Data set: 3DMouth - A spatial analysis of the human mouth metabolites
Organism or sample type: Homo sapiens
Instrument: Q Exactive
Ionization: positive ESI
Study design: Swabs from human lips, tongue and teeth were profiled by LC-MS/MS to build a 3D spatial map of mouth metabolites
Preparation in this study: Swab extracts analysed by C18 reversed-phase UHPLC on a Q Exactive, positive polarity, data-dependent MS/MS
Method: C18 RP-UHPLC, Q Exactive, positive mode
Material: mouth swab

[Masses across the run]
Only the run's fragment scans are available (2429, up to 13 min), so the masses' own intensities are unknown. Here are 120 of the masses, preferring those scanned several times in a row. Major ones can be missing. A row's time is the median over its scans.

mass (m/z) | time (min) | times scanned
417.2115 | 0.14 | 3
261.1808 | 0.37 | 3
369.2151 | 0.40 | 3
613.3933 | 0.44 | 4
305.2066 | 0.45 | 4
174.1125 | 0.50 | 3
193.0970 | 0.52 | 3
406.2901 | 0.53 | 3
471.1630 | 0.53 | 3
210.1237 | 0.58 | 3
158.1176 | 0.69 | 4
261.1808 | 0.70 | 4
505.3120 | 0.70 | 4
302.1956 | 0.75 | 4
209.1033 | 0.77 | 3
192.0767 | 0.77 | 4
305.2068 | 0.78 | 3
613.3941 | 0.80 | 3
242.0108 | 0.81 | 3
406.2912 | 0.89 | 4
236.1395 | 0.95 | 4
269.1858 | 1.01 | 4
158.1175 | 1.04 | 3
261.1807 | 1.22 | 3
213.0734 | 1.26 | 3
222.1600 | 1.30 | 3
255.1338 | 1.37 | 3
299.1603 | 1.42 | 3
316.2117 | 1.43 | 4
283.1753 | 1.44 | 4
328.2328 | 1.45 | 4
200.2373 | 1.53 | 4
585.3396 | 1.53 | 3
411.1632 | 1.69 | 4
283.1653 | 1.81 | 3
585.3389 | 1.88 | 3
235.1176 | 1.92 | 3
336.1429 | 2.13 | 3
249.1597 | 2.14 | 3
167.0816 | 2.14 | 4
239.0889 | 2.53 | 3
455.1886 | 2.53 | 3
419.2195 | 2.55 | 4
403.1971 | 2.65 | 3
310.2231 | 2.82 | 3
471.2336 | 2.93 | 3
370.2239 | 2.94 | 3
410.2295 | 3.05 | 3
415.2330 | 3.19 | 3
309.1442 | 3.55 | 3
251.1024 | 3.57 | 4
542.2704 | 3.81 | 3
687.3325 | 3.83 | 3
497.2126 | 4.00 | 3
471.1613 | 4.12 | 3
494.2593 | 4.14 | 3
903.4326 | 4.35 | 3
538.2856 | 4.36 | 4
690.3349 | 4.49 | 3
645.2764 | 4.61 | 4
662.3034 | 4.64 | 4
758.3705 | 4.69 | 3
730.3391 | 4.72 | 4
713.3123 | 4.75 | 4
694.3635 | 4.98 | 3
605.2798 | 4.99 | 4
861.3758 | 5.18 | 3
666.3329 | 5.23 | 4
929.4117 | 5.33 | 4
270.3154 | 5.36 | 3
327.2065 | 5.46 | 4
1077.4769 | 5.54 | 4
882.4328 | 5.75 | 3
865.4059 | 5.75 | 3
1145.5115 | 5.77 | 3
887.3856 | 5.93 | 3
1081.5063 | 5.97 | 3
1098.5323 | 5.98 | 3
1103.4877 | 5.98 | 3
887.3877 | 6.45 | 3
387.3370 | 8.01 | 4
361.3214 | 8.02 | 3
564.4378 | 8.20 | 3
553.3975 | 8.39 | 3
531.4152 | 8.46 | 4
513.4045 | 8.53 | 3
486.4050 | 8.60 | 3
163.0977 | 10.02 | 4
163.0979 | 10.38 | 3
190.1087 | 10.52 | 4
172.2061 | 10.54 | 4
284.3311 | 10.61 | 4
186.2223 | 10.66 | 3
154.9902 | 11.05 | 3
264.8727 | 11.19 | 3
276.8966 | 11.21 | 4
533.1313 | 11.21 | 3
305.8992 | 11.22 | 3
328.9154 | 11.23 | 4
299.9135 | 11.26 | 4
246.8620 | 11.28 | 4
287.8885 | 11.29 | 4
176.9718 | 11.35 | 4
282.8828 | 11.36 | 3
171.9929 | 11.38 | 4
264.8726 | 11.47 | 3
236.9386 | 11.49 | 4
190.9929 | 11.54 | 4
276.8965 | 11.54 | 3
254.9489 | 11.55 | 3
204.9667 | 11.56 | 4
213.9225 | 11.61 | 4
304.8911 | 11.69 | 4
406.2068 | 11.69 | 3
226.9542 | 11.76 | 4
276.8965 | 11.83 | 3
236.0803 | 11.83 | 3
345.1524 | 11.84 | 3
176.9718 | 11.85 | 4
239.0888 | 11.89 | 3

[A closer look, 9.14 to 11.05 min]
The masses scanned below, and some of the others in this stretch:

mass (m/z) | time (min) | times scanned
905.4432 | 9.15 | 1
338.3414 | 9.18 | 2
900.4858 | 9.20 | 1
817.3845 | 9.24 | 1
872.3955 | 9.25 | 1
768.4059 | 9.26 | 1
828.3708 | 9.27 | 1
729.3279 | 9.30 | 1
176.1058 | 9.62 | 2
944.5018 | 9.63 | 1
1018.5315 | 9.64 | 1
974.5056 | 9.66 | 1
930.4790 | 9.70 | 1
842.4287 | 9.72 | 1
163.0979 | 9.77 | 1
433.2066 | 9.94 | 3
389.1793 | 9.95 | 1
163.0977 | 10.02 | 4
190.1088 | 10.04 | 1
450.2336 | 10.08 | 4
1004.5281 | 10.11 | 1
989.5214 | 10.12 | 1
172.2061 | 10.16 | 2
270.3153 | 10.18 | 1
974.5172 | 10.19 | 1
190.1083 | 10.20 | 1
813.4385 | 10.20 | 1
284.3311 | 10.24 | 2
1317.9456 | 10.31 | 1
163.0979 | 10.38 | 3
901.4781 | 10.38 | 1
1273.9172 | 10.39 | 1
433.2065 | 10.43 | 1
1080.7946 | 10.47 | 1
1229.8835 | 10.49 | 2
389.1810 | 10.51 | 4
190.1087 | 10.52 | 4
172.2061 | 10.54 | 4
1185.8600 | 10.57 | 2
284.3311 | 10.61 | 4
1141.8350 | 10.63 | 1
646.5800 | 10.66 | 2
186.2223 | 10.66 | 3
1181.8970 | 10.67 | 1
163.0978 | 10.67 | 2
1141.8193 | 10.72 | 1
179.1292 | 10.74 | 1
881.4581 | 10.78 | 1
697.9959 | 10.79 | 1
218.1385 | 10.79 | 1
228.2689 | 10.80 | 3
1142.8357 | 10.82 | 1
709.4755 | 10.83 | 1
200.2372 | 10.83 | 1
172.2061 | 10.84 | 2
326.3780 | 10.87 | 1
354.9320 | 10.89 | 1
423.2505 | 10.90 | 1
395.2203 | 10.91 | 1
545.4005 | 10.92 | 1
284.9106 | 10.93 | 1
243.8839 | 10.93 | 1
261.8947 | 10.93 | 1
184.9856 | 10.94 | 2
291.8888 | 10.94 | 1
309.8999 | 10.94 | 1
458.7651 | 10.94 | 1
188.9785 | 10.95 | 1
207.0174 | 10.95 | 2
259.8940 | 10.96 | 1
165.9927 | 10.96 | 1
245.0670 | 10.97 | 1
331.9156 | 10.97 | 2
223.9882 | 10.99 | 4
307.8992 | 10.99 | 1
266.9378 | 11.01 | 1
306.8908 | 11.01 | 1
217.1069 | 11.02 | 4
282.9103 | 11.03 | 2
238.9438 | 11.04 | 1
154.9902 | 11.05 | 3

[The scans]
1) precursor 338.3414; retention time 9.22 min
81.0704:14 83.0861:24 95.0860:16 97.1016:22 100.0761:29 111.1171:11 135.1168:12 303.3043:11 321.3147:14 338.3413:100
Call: Ion C22H44NO+, likely [M+H]+ of C22H43NO; structure open. Estimated probability 0.97. Likely class: Fatty Acyls.
Peak assignments: 81.0704 = C6H9+; 83.0861 = C6H11+; 95.0860 = C7H11+; 97.1016 = C7H13+; 100.0761 = C5H10NO+; 111.1171 = C8H15+; 135.1168 = C10H15+; 303.3043 = C22H39+ (H2O + NH3 lost); 321.3147 = C22H41O+ (NH3 lost); 338.3413 = C22H44NO+ precursor

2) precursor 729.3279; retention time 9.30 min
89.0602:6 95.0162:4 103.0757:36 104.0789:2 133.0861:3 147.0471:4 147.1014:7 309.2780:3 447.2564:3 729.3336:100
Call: Low-mass fragments fit 89.0602 C4H9O2+. Possible markers: 89.0602 (polyethylene glycol unit). Formula: undetermined. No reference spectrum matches.

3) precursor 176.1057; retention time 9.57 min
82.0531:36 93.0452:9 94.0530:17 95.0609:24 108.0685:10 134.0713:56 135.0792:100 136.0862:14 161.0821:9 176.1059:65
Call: Formula: undetermined. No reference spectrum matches.

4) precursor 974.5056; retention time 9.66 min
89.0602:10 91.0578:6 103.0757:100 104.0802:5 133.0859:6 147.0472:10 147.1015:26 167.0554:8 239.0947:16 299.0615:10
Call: Low-mass fragments fit 89.0602 C4H9O2+. Formula: undetermined. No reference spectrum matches.

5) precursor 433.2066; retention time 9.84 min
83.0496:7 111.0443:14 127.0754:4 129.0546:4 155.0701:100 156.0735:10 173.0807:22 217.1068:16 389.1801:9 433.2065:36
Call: Tentatively 1,4,7,14,17,20-hexaoxacyclohexacosane-8,13,21,26-tetrone, O=C1CCCCC(=O)OCCOCCOC(=O)CCCCC(=O)OCCOCCO1 (C20H32O10, [M+H]+). Estimated probability 0.67. Likely class: Carboxylic acids and derivatives.
Peak assignments: 83.0496 = C5H7O+; 111.0443 = C6H7O2+; 127.0754 = C7H11O2+; 129.0546 = C6H9O3+; 217.1068 = C10H17O5+; 389.1801 = C18H29O9+ (C2H4O lost); 433.2065 = C20H33O10+ precursor
Candidates for C20H32O10 [M+H]+, with the chance of each: 1,4,7,14,17,20-hexaoxacyclohexacosane-8,13,21,26-tetrone, O=C1CCCCC(=O)OCCOCCOC(=O)CCCCC(=O)OCCOCCO1, p=0.67; other, p=0.33

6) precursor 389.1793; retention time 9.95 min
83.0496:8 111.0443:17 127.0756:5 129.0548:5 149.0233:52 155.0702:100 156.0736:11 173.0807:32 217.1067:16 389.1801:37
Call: Tentatively 1,4,7,14,17-pentaoxacyclotricosane-8,13,18,23-tetrone, O=C1CCCCC(=O)OCCOC(=O)CCCCC(=O)OCCOCCO1 (C18H28O9, [M+H]+). Estimated probability 0.65.
Peak assignments: 83.0496 = C5H7O+; 111.0443 = C6H7O2+; 127.0756 = C7H11O2+; 129.0548 = C6H9O3+; 149.0233 = C8H5O3+; 217.1067 = C10H17O5+; 389.1801 = C18H29O9+ precursor
Candidates for C18H28O9 [M+H]+, with the chance of each: 1,4,7,14,17-pentaoxacyclotricosane-8,13,18,23-tetrone, O=C1CCCCC(=O)OCCOC(=O)CCCCC(=O)OCCOCCO1, p=0.65; other, p=0.35

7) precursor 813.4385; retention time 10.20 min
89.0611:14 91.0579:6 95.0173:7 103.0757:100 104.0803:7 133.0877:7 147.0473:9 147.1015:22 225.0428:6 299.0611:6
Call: Low-mass fragments fit 89.0611 C4H9O2+. Formula: undetermined. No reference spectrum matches.

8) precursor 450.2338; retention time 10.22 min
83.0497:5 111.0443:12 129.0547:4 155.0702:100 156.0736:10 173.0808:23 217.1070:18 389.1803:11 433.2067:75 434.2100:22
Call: [M+NH4]+ of C20H32O10, probably 1,4,7,14,17,20-hexaoxacyclohexacosane-8,13,21,26-tetrone, O=C1CCCCC(=O)OCCOCCOC(=O)CCCCC(=O)OCCOCCO1. Estimated probability 0.74. Likely class: Carboxylic acids and derivatives.
Peak assignments: 83.0497 = C5H7O+; 111.0443 = C6H7O2+; 217.1070 = C10H17O5+; 389.1803 = C18H29O9+ (C2H7NO lost); 433.2067 = C20H33O10+ (NH3 lost)
Candidates for C20H32O10 [M+NH4]+, with the chance of each: 1,4,7,14,17,20-hexaoxacyclohexacosane-8,13,21,26-tetrone, O=C1CCCCC(=O)OCCOCCOC(=O)CCCCC(=O)OCCOCCO1, p=0.74; other, p=0.26

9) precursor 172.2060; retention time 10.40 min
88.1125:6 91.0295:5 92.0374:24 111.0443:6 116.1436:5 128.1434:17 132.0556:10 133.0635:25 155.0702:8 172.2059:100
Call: Best ion formula, uncertain: C11H26N+. This spectrum alone may not be enough to confirm it.

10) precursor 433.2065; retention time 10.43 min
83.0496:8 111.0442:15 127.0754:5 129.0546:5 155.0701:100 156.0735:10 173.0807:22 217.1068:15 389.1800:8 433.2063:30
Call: Tentatively 1,4,7,14,17,20-hexaoxacyclohexacosane-8,13,21,26-tetrone, O=C1CCCCC(=O)OCCOCCOC(=O)CCCCC(=O)OCCOCCO1 (C20H32O10, [M+H]+). Estimated probability 0.67.
Peak assignments: 83.0496 = C5H7O+; 111.0442 = C6H7O2+; 127.0754 = C7H11O2+; 129.0546 = C6H9O3+; 217.1068 = C10H17O5+; 389.1800 = C18H29O9+ (C2H4O lost); 433.2063 = C20H33O10+ precursor
Candidates for C20H32O10 [M+H]+, with the chance of each: 1,4,7,14,17,20-hexaoxacyclohexacosane-8,13,21,26-tetrone, O=C1CCCCC(=O)OCCOCCOC(=O)CCCCC(=O)OCCOCCO1, p=0.67; other, p=0.33

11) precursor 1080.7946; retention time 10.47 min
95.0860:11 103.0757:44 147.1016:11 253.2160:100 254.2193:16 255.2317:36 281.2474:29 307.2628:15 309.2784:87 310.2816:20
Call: Low-mass fragments fit 95.0860 C7H11+. Formula: undetermined. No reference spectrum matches.

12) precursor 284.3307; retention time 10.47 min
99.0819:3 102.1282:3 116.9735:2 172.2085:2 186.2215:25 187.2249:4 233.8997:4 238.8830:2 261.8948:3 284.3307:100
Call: Best ion formula, uncertain: C19H42N+. This scan alone may not settle the call. Estimated probability 0.81.
Peak assignments: 102.1282 = C6H16N+; 186.2215 = C12H28N+ (C7H14 lost); 284.3307 = C19H42N+ precursor

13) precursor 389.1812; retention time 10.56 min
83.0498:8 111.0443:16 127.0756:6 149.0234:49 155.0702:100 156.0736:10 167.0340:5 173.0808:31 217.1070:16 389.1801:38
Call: Tentatively 1,4,7,14,17-pentaoxacyclotricosane-8,13,18,23-tetrone, O=C1CCCCC(=O)OCCOC(=O)CCCCC(=O)OCCOCCO1 (C18H28O9, [M+H]+). Estimated probability 0.65.
Peak assignments: 83.0498 = C5H7O+; 111.0443 = C6H7O2+; 127.0756 = C7H11O2+; 149.0234 = C8H5O3+; 167.0340 = C8H7O4+; 217.1070 = C10H17O5+; 389.1801 = C18H29O9+ precursor
Candidates for C18H28O9 [M+H]+, with the chance of each: 1,4,7,14,17-pentaoxacyclotricosane-8,13,18,23-tetrone, O=C1CCCCC(=O)OCCOC(=O)CCCCC(=O)OCCOCCO1, p=0.65; other, p=0.35

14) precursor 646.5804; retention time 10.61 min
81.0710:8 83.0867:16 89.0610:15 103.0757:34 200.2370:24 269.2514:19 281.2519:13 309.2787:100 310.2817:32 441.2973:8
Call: Best ion formula, uncertain: C41H76NO4+. This scan alone may not settle the call. Estimated probability 0.64.
Peak assignments: 81.0710 = C6H9+; 83.0867 = C6H11+; 103.0757 = C5H11O2+; 200.2370 = C13H30N+; 309.2787 = C20H37O2+

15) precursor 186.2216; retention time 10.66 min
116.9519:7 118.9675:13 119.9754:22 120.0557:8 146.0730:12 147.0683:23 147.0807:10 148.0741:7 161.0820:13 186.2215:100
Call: Best ion formula, uncertain: C12H28N+. May be an in-source fragment.

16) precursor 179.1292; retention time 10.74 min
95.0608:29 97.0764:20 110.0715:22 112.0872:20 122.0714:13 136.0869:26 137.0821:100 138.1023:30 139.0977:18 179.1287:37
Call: Ion formula C9H15N4+; adduct and structure open. This scan alone may not settle the call. Estimated probability 0.97.
Peak assignments: 95.0608 = C5H7N2+ (C4H8N2 lost); 97.0764 = C5H9N2+ (C4H6N2 lost); 110.0715 = C5H8N3+ (C4H7N lost); 112.0872 = C5H10N3+ (C4H5N lost); 122.0714 = C6H8N3+ (C3H7N lost); 136.0869 = C7H10N3+ (C2H5N lost); 137.0821 = C6H9N4+ (C3H6 lost); 138.1023 = C7H12N3+ (C2H3N lost); 139.0977 = C6H11N4+ (C3H4 lost); 179.1287 = C9H15N4+ precursor

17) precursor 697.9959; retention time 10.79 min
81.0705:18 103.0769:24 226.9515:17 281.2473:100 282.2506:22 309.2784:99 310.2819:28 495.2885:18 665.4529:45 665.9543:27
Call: Low-mass fragments fit 81.0705 C6H9+. Formula: undetermined. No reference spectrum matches.

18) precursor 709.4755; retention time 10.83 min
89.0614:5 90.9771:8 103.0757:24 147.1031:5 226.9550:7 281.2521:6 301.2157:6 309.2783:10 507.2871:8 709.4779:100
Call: Formula: undetermined. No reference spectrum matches.

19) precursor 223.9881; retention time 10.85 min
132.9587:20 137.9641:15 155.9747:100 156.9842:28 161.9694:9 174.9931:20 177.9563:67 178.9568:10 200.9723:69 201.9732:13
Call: Likely inorganic or metal-containing ion. Estimated probability 0.80.

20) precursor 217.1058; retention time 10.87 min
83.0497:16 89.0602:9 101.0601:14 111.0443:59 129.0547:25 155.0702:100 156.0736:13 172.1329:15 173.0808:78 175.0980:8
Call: Low-mass fragments fit 89.0602 C4H9O2+. Formula: undetermined. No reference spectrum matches.

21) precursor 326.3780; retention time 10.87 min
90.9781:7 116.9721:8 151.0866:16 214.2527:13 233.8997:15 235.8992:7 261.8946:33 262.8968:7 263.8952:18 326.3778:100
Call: Best ion formula, uncertain: C22H48N+. This spectrum alone may not be enough to confirm it.

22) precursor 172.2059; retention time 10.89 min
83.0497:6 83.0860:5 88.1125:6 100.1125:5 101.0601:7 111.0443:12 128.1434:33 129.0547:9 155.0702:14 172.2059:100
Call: Ion C11H26N+, likely [M+H]+ of C11H25N; structure open. Estimated probability 0.78. Likely class: Organonitrogen compounds. This scan alone may not settle the call.
Peak assignments: 83.0860 = C6H11+; 88.1125 = C5H14N+ (C6H12 lost); 100.1125 = C6H14N+ (C5H12 lost); 128.1434 = C8H18N+ (C3H8 lost); 172.2059 = C11H26N+ precursor

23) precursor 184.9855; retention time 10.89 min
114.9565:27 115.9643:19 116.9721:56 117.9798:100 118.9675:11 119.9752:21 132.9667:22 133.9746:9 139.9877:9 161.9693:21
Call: Likely inorganic or metal-containing ion. Estimated probability 0.80.

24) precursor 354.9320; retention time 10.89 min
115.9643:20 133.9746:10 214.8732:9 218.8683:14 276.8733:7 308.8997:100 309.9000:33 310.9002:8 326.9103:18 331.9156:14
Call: Likely inorganic or metal-containing ion. Estimated probability 0.80.

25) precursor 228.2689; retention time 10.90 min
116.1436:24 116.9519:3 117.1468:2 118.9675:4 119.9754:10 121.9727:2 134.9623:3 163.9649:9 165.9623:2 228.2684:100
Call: Best ion formula, uncertain: C15H34N+. This scan alone may not settle the call.

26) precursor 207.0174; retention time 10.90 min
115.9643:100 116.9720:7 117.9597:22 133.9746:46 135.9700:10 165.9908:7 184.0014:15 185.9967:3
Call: Likely inorganic or metal-containing ion. Estimated probability 0.80.

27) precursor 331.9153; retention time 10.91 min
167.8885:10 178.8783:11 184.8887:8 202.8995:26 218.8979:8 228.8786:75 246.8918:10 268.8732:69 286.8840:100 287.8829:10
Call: Likely inorganic or metal-containing ion. Estimated probability 0.80.

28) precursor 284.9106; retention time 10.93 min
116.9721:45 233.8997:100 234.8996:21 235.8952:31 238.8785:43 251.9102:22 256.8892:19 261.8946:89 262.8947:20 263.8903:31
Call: Likely inorganic or metal-containing ion. Estimated probability 0.80.

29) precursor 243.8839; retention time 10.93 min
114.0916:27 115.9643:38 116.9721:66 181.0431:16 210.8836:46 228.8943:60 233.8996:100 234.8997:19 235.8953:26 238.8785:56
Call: Likely inorganic or metal-containing ion. Estimated probability 0.80.

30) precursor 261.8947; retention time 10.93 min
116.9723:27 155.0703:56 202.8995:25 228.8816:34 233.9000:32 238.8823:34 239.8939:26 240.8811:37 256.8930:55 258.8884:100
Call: Likely inorganic or metal-containing ion. Estimated probability 0.80.

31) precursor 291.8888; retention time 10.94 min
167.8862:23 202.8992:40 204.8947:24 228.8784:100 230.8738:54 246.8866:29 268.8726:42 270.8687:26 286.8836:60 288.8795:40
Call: Likely inorganic or metal-containing ion. Estimated probability 0.80.

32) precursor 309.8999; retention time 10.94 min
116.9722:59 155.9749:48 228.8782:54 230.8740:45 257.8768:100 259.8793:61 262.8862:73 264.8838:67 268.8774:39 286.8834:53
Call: Likely inorganic or metal-containing ion. Estimated probability 0.80.

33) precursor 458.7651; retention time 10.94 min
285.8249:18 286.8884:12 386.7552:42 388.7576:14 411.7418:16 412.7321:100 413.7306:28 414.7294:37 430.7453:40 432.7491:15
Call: Likely inorganic or metal-containing ion. Estimated probability 0.80.

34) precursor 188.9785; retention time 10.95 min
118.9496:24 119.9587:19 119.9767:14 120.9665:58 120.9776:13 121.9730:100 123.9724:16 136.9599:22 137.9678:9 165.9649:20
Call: Likely inorganic or metal-containing ion. Estimated probability 0.80.

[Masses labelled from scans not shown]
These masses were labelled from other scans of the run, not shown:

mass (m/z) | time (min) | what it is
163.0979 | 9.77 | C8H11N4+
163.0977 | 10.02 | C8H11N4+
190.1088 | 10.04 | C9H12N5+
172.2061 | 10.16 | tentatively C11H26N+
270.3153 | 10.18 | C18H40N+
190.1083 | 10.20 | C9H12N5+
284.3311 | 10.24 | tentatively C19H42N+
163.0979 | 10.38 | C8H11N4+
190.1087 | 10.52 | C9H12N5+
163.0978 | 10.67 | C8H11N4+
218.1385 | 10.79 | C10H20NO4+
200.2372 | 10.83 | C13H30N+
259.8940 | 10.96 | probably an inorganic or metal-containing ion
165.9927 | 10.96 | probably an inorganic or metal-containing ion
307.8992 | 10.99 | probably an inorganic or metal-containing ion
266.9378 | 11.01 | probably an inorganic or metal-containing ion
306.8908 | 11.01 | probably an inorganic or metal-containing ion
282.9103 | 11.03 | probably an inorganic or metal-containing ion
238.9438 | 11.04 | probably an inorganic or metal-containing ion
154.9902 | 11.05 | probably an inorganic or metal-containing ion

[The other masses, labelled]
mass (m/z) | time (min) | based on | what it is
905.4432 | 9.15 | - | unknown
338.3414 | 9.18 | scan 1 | probably C22H43NO [M+H]+
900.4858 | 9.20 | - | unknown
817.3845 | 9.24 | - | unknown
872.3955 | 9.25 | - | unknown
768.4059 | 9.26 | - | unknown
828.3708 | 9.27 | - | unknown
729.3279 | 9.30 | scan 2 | unknown
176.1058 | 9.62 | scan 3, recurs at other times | unknown (perhaps background, or a peak's tail)
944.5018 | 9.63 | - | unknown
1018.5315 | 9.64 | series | probably a PEG-type polymer or detergent, one of a series with steps of C2H4O
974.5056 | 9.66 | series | probably a PEG-type polymer or detergent, one of a series with steps of C2H4O
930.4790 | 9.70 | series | probably a PEG-type polymer or detergent, one of a series with steps of C2H4O
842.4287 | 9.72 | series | probably a PEG-type polymer or detergent, one of a series with steps of C2H4O
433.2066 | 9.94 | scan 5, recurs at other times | tentatively 1,4,7,14,17,20-hexaoxacyclohexacosane-8,13,21,26-tetrone, C20H32O10 [M+H]+, usually a lab contaminant (perhaps background, or a peak's tail)
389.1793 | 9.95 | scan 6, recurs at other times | tentatively 1,4,7,14,17-pentaoxacyclotricosane-8,13,18,23-tetrone, C18H28O9 [M+H]+, usually a lab contaminant (perhaps background, or a peak's tail)
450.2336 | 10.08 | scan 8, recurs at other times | likely 1,4,7,14,17,20-hexaoxacyclohexacosane-8,13,21,26-tetrone, C20H32O10 [M+NH4]+, usually a lab contaminant (perhaps background, or a peak's tail)
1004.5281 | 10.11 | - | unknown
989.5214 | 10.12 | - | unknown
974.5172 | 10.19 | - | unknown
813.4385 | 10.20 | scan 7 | unknown
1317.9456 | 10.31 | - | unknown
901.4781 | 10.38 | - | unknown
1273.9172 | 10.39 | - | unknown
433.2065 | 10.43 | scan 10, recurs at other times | tentatively 1,4,7,14,17,20-hexaoxacyclohexacosane-8,13,21,26-tetrone, C20H32O10 [M+H]+, usually a lab contaminant (perhaps background, or a peak's tail)
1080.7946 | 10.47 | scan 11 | unknown
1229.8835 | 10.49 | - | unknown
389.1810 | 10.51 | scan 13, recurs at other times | tentatively 1,4,7,14,17-pentaoxacyclotricosane-8,13,18,23-tetrone, C18H28O9 [M+H]+, usually a lab contaminant (perhaps background, or a peak's tail)
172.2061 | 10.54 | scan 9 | tentatively C11H26N+
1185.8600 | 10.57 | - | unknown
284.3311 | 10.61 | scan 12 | tentatively C19H42N+
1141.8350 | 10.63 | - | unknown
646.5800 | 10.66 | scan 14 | tentatively C41H76NO4+
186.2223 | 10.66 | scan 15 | tentatively C12H28N+
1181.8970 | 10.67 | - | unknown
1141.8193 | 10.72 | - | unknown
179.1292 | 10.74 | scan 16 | probably C9H15N4+
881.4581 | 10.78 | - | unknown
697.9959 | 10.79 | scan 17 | unknown
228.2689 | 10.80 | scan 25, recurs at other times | tentatively C15H34N+ (perhaps background, or a peak's tail)
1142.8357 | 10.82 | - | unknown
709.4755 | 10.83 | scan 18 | unknown
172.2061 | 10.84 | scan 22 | probably C11H25N [M+H]+
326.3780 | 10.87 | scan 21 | tentatively C22H48N+
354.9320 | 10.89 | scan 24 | probably an inorganic or metal-containing ion
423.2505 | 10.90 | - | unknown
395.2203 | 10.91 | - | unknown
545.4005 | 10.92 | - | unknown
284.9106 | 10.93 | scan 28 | probably an inorganic or metal-containing ion
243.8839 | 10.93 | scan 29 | probably an inorganic or metal-containing ion
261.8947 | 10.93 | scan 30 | probably an inorganic or metal-containing ion
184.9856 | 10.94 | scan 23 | probably an inorganic or metal-containing ion
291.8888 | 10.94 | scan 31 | probably an inorganic or metal-containing ion
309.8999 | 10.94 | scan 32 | probably an inorganic or metal-containing ion
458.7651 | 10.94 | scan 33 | probably an inorganic or metal-containing ion
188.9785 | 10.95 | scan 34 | probably an inorganic or metal-containing ion
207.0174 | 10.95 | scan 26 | probably an inorganic or metal-containing ion
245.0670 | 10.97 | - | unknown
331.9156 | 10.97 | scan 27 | probably an inorganic or metal-containing ion
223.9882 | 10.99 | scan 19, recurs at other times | probably an inorganic or metal-containing ion (perhaps background, or a peak's tail)
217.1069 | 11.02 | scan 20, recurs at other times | unknown (perhaps background, or a peak's tail)